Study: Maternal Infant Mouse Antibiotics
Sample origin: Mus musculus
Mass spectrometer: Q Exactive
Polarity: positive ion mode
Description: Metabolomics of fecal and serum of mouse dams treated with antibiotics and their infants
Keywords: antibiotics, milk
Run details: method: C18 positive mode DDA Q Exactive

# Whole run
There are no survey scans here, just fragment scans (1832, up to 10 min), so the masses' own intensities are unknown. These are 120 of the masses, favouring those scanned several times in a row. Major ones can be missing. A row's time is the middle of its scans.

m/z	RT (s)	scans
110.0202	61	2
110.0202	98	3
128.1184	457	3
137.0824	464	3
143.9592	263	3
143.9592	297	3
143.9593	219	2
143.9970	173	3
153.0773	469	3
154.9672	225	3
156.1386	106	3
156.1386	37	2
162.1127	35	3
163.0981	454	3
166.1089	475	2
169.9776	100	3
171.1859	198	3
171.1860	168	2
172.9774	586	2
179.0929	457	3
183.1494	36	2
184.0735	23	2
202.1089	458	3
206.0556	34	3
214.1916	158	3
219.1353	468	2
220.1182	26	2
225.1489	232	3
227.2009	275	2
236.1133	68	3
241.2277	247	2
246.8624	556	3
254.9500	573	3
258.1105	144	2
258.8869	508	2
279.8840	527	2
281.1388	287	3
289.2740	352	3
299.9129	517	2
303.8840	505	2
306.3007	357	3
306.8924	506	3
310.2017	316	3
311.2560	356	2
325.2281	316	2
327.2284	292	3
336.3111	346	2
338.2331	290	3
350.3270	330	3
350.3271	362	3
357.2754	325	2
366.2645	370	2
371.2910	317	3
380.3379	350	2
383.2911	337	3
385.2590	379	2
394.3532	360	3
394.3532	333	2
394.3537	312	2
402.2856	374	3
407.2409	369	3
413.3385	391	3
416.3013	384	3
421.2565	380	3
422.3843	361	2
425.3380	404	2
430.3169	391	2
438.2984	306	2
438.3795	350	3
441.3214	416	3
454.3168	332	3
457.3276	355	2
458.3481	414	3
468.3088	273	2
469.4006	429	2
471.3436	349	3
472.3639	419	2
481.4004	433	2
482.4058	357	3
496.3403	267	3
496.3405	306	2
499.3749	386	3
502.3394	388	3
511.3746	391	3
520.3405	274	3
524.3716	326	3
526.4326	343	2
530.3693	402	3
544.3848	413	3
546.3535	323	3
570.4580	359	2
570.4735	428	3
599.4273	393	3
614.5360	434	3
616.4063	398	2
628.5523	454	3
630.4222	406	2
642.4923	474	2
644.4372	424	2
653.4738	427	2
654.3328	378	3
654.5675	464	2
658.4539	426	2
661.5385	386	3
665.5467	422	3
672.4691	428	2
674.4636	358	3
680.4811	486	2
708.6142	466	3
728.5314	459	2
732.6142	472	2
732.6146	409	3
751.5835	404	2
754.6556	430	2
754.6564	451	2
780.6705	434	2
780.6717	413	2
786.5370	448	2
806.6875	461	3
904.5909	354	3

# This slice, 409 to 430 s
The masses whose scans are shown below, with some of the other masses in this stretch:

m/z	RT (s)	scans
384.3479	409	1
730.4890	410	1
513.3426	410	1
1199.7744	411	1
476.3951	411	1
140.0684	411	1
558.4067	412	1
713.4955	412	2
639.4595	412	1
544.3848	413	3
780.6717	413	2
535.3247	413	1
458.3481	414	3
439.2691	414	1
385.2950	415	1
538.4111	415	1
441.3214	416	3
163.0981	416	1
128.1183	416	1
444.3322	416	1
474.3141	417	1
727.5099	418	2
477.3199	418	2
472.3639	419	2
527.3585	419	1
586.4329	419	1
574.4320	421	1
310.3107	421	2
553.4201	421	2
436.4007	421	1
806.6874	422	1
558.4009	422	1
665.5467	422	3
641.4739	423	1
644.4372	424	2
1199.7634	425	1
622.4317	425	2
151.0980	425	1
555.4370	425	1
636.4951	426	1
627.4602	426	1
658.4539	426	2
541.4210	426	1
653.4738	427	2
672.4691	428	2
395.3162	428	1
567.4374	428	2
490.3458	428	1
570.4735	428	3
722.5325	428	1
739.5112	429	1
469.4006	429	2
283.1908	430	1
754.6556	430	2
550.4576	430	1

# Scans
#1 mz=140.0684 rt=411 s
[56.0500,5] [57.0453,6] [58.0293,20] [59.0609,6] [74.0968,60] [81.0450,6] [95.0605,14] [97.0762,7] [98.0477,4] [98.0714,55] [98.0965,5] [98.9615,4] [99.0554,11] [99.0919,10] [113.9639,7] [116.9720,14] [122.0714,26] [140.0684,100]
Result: Low-mass fragments fit 99.0554 C4H7N2O+, 98.0714 C4H8N3+, 95.0605 C5H7N2+, 81.0450 C4H5N2+, 59.0609 C2H7N2+, 58.0293 C2H4NO+, 56.0500 C3H6N+.

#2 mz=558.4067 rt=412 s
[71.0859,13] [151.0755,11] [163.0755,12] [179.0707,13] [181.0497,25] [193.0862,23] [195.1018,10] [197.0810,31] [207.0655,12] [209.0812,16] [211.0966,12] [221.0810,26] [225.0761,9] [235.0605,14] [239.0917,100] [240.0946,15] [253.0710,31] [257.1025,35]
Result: Low-mass fragments fit 151.0755 C9H11O2+, 71.0859 C5H11+.

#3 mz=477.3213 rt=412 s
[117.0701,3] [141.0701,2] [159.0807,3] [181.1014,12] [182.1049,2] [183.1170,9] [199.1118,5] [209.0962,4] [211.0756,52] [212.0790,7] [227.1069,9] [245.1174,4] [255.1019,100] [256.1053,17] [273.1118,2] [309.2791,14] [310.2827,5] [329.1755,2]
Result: Tentative composition C28H45O6+. (p = 0.54).
Peaks: 181.1014 C14H13+ | 183.1170 C14H15+ | 199.1118 C14H15O+ | 209.0962 C15H13O+ | 211.0756 C14H11O2+ | 227.1069 C15H15O2+ | 255.1019 C16H15O3+ | 309.2791 C20H37O2+

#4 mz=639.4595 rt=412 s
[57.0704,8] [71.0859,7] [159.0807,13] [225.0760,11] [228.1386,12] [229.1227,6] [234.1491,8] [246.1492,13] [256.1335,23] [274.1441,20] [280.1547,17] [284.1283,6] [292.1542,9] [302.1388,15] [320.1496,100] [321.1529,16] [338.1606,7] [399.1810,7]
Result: Low-mass fragments fit 71.0859 C5H11+, 57.0704 C4H9+. Ranked ion formulas (unconfirmed): C35H63N2O8+ 0.18.

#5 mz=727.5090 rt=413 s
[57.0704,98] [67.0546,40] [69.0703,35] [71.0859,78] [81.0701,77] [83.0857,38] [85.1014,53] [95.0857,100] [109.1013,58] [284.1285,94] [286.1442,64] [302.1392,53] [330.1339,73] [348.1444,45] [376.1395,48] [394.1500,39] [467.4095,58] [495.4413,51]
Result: Tentative composition C38H74NNaO8P+. What was isolated is the M+1 isotope of that ion. (p = 0.52)

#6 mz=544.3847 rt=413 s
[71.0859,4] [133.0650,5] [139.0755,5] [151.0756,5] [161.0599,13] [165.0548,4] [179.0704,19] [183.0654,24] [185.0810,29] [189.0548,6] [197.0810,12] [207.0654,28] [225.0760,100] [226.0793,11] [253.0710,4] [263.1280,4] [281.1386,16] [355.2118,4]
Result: C29H54NO8+; most likely C29H50O8 as [M+NH4]+. No structure assigned. This scan alone may not settle the call. (p = 0.86).
Peaks: 71.0859 C5H11+ | 133.0650 C9H9O+ | 139.0755 C8H11O2+ | 151.0756 C9H11O2+ | 161.0599 C10H9O2+ | 165.0548 C9H9O3+ | 179.0704 C10H11O3+ | 183.0654 C9H11O4+ | 185.0810 C9H13O4+ | 189.0548 C11H9O3+ | 197.0810 C10H13O4+ | 207.0654 C11H11O4+ | 225.0760 C11H13O5+ | 253.0710 C12H13O6+ | 263.1280 C15H19O4+ | 281.1386 C15H21O5+

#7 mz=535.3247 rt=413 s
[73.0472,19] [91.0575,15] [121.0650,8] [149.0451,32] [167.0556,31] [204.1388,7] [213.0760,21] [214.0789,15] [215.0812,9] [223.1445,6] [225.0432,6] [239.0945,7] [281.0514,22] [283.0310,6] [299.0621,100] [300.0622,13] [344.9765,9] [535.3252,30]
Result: Low-mass fragments fit 149.0451 C5H9O5+, 121.0650 C8H9O+.

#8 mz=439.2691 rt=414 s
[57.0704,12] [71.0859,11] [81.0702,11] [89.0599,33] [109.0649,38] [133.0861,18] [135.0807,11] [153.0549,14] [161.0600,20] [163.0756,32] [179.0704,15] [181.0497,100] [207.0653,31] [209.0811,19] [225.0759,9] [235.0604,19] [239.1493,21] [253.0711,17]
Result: Ranked ion formulas (unconfirmed): C24H39O7+ 0.81. The first would be C24H38O7 as [M+H]+. Under C24H39O7+: assigned product ions: 253.0711 C12H13O6+, 239.1493 C10H23O6+, 235.0604 C12H11O5+, 225.0759 C11H13O5+, 209.0811 C11H13O4+, 207.0653 C11H11O4+, 181.0497 C9H9O4+, 179.0704 C10H11O3+, 163.0756 C10H11O2+, 161.0600 C10H9O2+, 153.0549 C8H9O3+, 135.0807 C9H11O+, 109.0649 C7H9O+, 81.0702 C6H9+, 71.0859 C5H11+, 57.0704 C4H9+.

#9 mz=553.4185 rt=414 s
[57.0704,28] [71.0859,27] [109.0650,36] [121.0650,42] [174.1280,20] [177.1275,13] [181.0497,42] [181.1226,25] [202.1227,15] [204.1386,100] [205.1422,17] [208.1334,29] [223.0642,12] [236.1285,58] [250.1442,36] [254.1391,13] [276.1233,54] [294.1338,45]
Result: Low-mass fragments fit 174.1280 C12H16N+, 121.0650 C8H9O+, 109.0650 C7H9O+, 71.0859 C5H11+, 57.0704 C4H9+.

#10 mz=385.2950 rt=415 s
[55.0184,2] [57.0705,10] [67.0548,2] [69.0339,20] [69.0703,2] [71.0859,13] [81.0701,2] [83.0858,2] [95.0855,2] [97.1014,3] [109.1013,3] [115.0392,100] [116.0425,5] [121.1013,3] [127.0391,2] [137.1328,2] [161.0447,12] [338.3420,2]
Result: C22H41O5+; most likely C22H40O5 as [M+H]+. No structure assigned. (p = 0.94). Likely class: Fatty Acyls.
Peaks: 57.0705 C4H9+ | 69.0339 C4H5O+ | 71.0859 C5H11+ | 115.0392 C5H7O3+ | 161.0447 C6H9O5+

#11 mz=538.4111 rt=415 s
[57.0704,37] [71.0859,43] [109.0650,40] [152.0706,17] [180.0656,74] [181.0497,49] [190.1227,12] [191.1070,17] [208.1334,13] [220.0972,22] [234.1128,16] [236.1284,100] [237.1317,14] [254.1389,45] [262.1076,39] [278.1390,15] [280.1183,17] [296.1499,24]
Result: Tentative composition C31H56NO6+. (p = 0.59).
Peaks: 57.0704 C4H9+ | 71.0859 C5H11+ | 109.0650 C7H9O+ | 152.0706 C8H10NO2+ | 180.0656 C9H10NO3+ | 181.0497 C9H9O4+ | 190.1227 C12H16NO+ | 191.1070 C12H15O2+ | 208.1334 C12H18NO2+ | 220.0972 C12H14NO3+ | 234.1128 C13H16NO3+ | 236.1284 C13H18NO3+ | 254.1389 C13H20NO4+ | 262.1076 C14H16NO4+ | 278.1390 C15H20NO4+ | 280.1183 C14H18NO5+ | 296.1499 C15H22NO5+

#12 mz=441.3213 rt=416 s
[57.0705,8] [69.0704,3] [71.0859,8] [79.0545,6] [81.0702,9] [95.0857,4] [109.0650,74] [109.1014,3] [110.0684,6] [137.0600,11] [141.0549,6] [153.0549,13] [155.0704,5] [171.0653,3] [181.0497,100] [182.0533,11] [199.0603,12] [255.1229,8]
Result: Tentative composition C25H45O6+. (p = 0.59).
Candidates for C25H44O6 [M+H]+, with the chance of each: 3,4-bis(2-ethylhexoxycarbonyl)cyclohexane-1-carboxylic acid, CCCCC(CC)COC(=O)C1CCC(C(=O)O)CC1C(=O)OCC(CC)CCCC, p=9% | 3,5-bis(2-ethylhexoxycarbonyl)cyclohexane-1-carboxylic acid, CCCCC(CC)COC(=O)C1CC(C(=O)O)CC(C(=O)OCC(CC)CCCC)C1, p=5% | 2,5-bis(2-ethylhexoxycarbonyl)cyclohexane-1-carboxylic acid, CCCCC(CC)COC(=O)C1CCC(C(=O)OCC(CC)CCCC)C(C(=O)O)C1, p=5% | CC(C)CCCCCOC(=O)C1CCC(C(=O)O)CC1C(=O)OCCCCCC(C)C, p=4% | 3,4-bis(octoxycarbonyl)cyclohexane-1-carboxylic acid, CCCCCCCCOC(=O)C1CCC(C(=O)O)CC1C(=O)OCCCCCCCC, p=3% | other, p=74%
Peaks: 57.0705 C4H9+ | 71.0859 C5H11+ | 79.0545 C6H7+ | 81.0702 C6H9+ | 95.0857 C7H11+ | 109.0650 C7H9O+ | 137.0600 C8H9O2+ | 141.0549 C7H9O3+ | 153.0549 C8H9O3+ | 155.0704 C8H11O3+ | 181.0497 C9H9O4+ | 199.0603 C9H11O5+ | 255.1229 C13H19O5+

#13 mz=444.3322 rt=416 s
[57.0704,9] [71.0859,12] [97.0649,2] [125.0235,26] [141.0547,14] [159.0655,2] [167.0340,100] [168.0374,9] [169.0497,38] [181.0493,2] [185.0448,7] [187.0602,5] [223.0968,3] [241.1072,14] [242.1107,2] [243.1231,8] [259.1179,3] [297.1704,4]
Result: Low-mass fragments fit 169.0497 C8H9O4+, 141.0547 C7H9O3+, 125.0235 C6H5O3+, 71.0859 C5H11+, 57.0704 C4H9+.

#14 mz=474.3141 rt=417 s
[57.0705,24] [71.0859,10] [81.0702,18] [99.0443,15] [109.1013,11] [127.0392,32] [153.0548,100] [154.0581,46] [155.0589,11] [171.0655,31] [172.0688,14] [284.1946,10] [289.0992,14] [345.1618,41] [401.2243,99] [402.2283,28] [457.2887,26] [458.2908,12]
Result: Precursor loses NH3 to 457.2887. Low-mass fragments fit 171.0655 C8H11O4+, 153.0548 C8H9O3+, 127.0392 C6H7O3+, 109.1013 C8H13+, 99.0443 C5H7O2+, 81.0702 C6H9+, 71.0859 C5H11+.

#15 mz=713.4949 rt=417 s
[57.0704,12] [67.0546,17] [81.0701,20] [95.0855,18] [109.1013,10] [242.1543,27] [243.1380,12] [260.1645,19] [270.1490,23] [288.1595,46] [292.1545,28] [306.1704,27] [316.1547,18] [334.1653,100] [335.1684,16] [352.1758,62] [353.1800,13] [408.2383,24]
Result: Low-mass fragments fit 109.1013 C8H13+, 95.0855 C7H11+, 81.0701 C6H9+, 67.0546 C5H7+, 57.0704 C4H9+. Ranked ion formulas (unconfirmed): C38H69N2O10+ 0.25.

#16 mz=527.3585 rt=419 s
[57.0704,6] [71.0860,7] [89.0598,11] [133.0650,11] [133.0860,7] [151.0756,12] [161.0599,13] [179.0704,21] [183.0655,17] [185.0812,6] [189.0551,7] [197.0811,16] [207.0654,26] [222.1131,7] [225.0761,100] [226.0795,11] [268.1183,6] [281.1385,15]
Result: Low-mass fragments fit 151.0756 C9H11O2+, 133.0860 C6H13O3+, 89.0598 C4H9O2+, 71.0860 C5H11+, 57.0704 C4H9+.

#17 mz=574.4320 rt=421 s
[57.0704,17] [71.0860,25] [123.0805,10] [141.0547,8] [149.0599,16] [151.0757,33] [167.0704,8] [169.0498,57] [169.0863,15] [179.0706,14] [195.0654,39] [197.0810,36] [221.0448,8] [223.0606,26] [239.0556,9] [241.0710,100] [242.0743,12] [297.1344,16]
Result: C31H60NO8+; most likely C31H56O8 as [M+NH4]+. No structure assigned. (p = 0.89).
Peaks: 57.0704 C4H9+ | 71.0860 C5H11+ | 123.0805 C8H11O+ | 141.0547 C7H9O3+ | 149.0599 C9H9O2+ | 151.0757 C9H11O2+ | 167.0704 C9H11O3+ | 169.0498 C8H9O4+ | 169.0863 C9H13O3+ | 179.0706 C10H11O3+ | 195.0654 C10H11O4+ | 197.0810 C10H13O4+ | 221.0448 C11H9O5+ | 223.0606 C11H11O5+ | 239.0556 C11H11O6+ | 241.0710 C11H13O6+ | 297.1344 C15H21O6+

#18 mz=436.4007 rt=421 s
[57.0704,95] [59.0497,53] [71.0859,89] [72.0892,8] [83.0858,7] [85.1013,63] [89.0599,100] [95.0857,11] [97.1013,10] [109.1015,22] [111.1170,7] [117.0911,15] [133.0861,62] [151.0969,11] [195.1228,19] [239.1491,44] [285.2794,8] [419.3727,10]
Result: Tentatively CCCCCCCCCCCCOCC(C)OCC(C)OCC(C)OCC(C)O or a related isomer (C24H50O5, [M+NH4]+). (p = 0.54).
Peaks: 57.0704 C4H9+ | 59.0497 C3H7O+ | 71.0859 C5H11+ | 83.0858 C6H11+ | 85.1013 C6H13+ | 95.0857 C7H11+ | 97.1013 C7H13+ | 109.1015 C8H13+ | 111.1170 C8H15+ | 117.0911 C6H13O2+ | 151.0969 C6H15O4+ | 195.1228 C8H19O5+ | 419.3727 C24H51O5+ (NH3 lost)

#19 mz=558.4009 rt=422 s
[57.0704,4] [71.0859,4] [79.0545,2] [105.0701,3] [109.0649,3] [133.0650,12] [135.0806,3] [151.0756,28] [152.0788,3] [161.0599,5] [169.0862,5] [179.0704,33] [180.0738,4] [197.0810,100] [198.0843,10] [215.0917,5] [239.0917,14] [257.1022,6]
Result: C30H56NO8+; most likely C30H52O8 as [M+NH4]+. No structure assigned. (p = 0.85).
Peaks: 71.0859 C5H11+ | 133.0650 C9H9O+ | 151.0756 C9H11O2+ | 161.0599 C10H9O2+ | 169.0862 C9H13O3+ | 179.0704 C10H11O3+ | 197.0810 C10H13O4+ | 215.0917 C10H15O5+ | 239.0917 C12H15O5+ | 257.1022 C12H17O6+

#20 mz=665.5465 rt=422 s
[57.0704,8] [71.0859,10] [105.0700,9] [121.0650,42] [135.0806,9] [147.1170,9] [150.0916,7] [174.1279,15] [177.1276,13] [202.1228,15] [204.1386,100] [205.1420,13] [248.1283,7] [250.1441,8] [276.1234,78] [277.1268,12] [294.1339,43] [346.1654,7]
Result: Low-mass fragments fit 174.1279 C12H16N+, 150.0916 C9H12NO+, 147.1170 C11H15+, 135.0806 C9H11O+, 121.0650 C8H9O+, 105.0700 C8H9+, 71.0859 C5H11+, 57.0704 C4H9+. Ranked ion formulas (unconfirmed): C39H73N2O6+ 0.50.

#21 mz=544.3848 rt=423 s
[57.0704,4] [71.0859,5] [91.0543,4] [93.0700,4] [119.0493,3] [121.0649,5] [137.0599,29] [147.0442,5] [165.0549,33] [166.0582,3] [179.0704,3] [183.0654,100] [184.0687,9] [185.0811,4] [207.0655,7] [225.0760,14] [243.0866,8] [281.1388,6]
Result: Low-mass fragments fit 137.0599 C8H9O2+, 121.0649 C8H9O+, 71.0859 C5H11+.

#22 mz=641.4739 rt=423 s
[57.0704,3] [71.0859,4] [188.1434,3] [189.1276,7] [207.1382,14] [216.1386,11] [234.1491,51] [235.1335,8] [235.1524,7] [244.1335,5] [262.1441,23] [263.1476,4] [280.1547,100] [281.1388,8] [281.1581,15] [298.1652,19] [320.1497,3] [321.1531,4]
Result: Tentative composition C35H65N2O8+. (p = 0.67).
Peaks: 189.1276 C13H17O+ | 207.1382 C13H19O2+ | 216.1386 C14H18NO+ | 234.1491 C14H20NO2+ | 235.1335 C14H19O3+ | 244.1335 C15H18NO2+ | 262.1441 C15H20NO3+ | 280.1547 C15H22NO4+ | 281.1388 C15H21O5+ | 298.1652 C15H24NO5+

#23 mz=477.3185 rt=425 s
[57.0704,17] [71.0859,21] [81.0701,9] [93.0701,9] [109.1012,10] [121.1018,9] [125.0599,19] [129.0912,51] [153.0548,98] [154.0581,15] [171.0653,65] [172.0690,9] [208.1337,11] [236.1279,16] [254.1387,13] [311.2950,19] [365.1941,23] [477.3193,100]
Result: C26H46NaO6+; most likely C26H46O6 as [M+Na]+. No structure assigned. This scan alone may not settle the call. (p = 0.76).
Peaks: 57.0704 C4H9+ | 71.0859 C5H11+ | 81.0701 C6H9+ | 93.0701 C7H9+ | 109.1012 C8H13+ | 121.1018 C9H13+ | 125.0599 C7H9O2+ | 129.0912 C7H13O2+ | 153.0548 C8H9O3+ | 171.0653 C8H11O4+ | 311.2950 C20H39O2+ | 365.1941 C18H30NaO6+ | 477.3193 C26H46NaO6+ (precursor)

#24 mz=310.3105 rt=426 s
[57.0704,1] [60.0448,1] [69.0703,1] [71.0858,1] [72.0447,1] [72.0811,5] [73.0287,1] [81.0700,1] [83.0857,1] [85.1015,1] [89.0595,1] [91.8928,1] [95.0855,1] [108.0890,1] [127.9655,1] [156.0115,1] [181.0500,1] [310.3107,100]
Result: A weak lead: FA 16:0 amide of pyrrolidine, C20H39NO, [M+H]+. (p = 0.54).
Peaks: 57.0704 C4H9+ | 60.0448 C2H6NO+ | 69.0703 C5H9+ | 71.0858 C5H11+ | 72.0447 C3H6NO+ | 72.0811 C4H10N+ | 81.0700 C6H9+ | 83.0857 C6H11+ | 85.1015 C6H13+ | 95.0855 C7H11+ | 310.3107 C20H40NO+ (precursor)

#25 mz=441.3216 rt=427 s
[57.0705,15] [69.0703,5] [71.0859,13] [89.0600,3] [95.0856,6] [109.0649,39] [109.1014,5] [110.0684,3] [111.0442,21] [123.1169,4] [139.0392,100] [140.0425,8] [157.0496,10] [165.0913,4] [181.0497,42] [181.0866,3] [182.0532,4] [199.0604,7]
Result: Tentative composition C25H45O6+. Another ion of the same compound would help confirm this. (p = 0.88).
Peaks: 57.0705 C4H9+ | 69.0703 C5H9+ | 71.0859 C5H11+ | 95.0856 C7H11+ | 109.0649 C7H9O+ | 109.1014 C8H13+ | 111.0442 C6H7O2+ | 139.0392 C7H7O3+ | 157.0496 C7H9O4+ | 165.0913 C10H13O2+ | 181.0497 C9H9O4+ | 199.0604 C9H11O5+

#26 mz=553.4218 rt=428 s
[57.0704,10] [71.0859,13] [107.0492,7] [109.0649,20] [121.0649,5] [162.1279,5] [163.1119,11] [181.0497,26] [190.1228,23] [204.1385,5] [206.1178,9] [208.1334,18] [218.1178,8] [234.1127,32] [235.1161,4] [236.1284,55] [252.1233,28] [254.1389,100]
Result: Tentative composition C31H57N2O6+. (p = 0.51).
Peaks: 57.0704 C4H9+ | 71.0859 C5H11+ | 107.0492 C7H7O+ | 109.0649 C7H9O+ | 121.0649 C8H9O+ | 162.1279 C11H16N+ | 163.1119 C11H15O+ | 181.0497 C9H9O4+ | 190.1228 C12H16NO+ | 204.1385 C13H18NO+ | 206.1178 C12H16NO2+ | 208.1334 C12H18NO2+ | 218.1178 C13H16NO2+ | 234.1127 C13H16NO3+ | 236.1284 C13H18NO3+ | 252.1233 C13H18NO4+ | 254.1389 C13H20NO4+

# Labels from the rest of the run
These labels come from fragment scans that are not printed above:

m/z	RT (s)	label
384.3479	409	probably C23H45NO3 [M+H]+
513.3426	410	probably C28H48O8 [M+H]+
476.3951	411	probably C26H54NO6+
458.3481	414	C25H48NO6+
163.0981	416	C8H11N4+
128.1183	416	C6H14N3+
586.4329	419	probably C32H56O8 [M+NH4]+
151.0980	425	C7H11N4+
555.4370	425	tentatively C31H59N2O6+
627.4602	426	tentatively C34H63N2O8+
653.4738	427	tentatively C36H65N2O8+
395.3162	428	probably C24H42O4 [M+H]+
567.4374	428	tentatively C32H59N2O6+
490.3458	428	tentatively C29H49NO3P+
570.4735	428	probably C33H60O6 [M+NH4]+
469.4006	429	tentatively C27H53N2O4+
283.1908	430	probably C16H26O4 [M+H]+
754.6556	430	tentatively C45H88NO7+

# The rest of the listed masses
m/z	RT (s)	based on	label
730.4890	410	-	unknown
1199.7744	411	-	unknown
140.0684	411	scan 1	unknown
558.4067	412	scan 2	unknown
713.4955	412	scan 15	unknown
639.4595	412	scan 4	unknown
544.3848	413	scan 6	probably C29H50O8 [M+NH4]+
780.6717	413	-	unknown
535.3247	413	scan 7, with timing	probably [M+Na]+ of the molecule that gives 513.3426 (C28H48O8)
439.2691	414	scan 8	unknown
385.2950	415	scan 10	probably C22H40O5 [M+H]+
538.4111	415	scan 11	tentatively C31H56NO6+
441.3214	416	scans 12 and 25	tentatively C25H45O6+
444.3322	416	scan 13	unknown
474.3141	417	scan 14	unknown
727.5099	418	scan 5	perhaps an isotope peak of C38H74NNaO8P+
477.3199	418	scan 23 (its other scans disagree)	probably C26H46O6 [M+Na]+
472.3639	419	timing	probably [M+NH4]+ of the molecule that gives 477.3199 (C26H46O6)
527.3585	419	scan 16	unknown
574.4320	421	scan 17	probably C31H56O8 [M+NH4]+
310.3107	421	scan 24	tentatively FA 16:0 amide of pyrrolidine, C20H39NO [M+H]+
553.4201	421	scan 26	tentatively C31H57N2O6+
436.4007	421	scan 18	tentatively CCCCCCCCCCCCOCC(C)OCC(C)OCC(C)OCC(C)O or an isomer, C24H50O5 [M+NH4]+, usually a lab contaminant
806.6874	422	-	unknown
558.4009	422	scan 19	probably C30H52O8 [M+NH4]+
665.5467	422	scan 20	unknown
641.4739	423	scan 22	tentatively C35H65N2O8+
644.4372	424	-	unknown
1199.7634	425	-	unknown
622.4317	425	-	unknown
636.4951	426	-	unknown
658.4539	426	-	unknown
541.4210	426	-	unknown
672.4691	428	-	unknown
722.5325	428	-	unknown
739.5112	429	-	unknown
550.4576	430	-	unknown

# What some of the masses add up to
- At 410 s, 2 masses probably come from one molecule, C28H48O8: 513.3426 [M+H]+ and 535.3247 [M+Na]+.
- At 418 s, 2 masses probably come from one molecule, C26H46O6: 477.3199 [M+Na]+ and 472.3639 [M+NH4]+.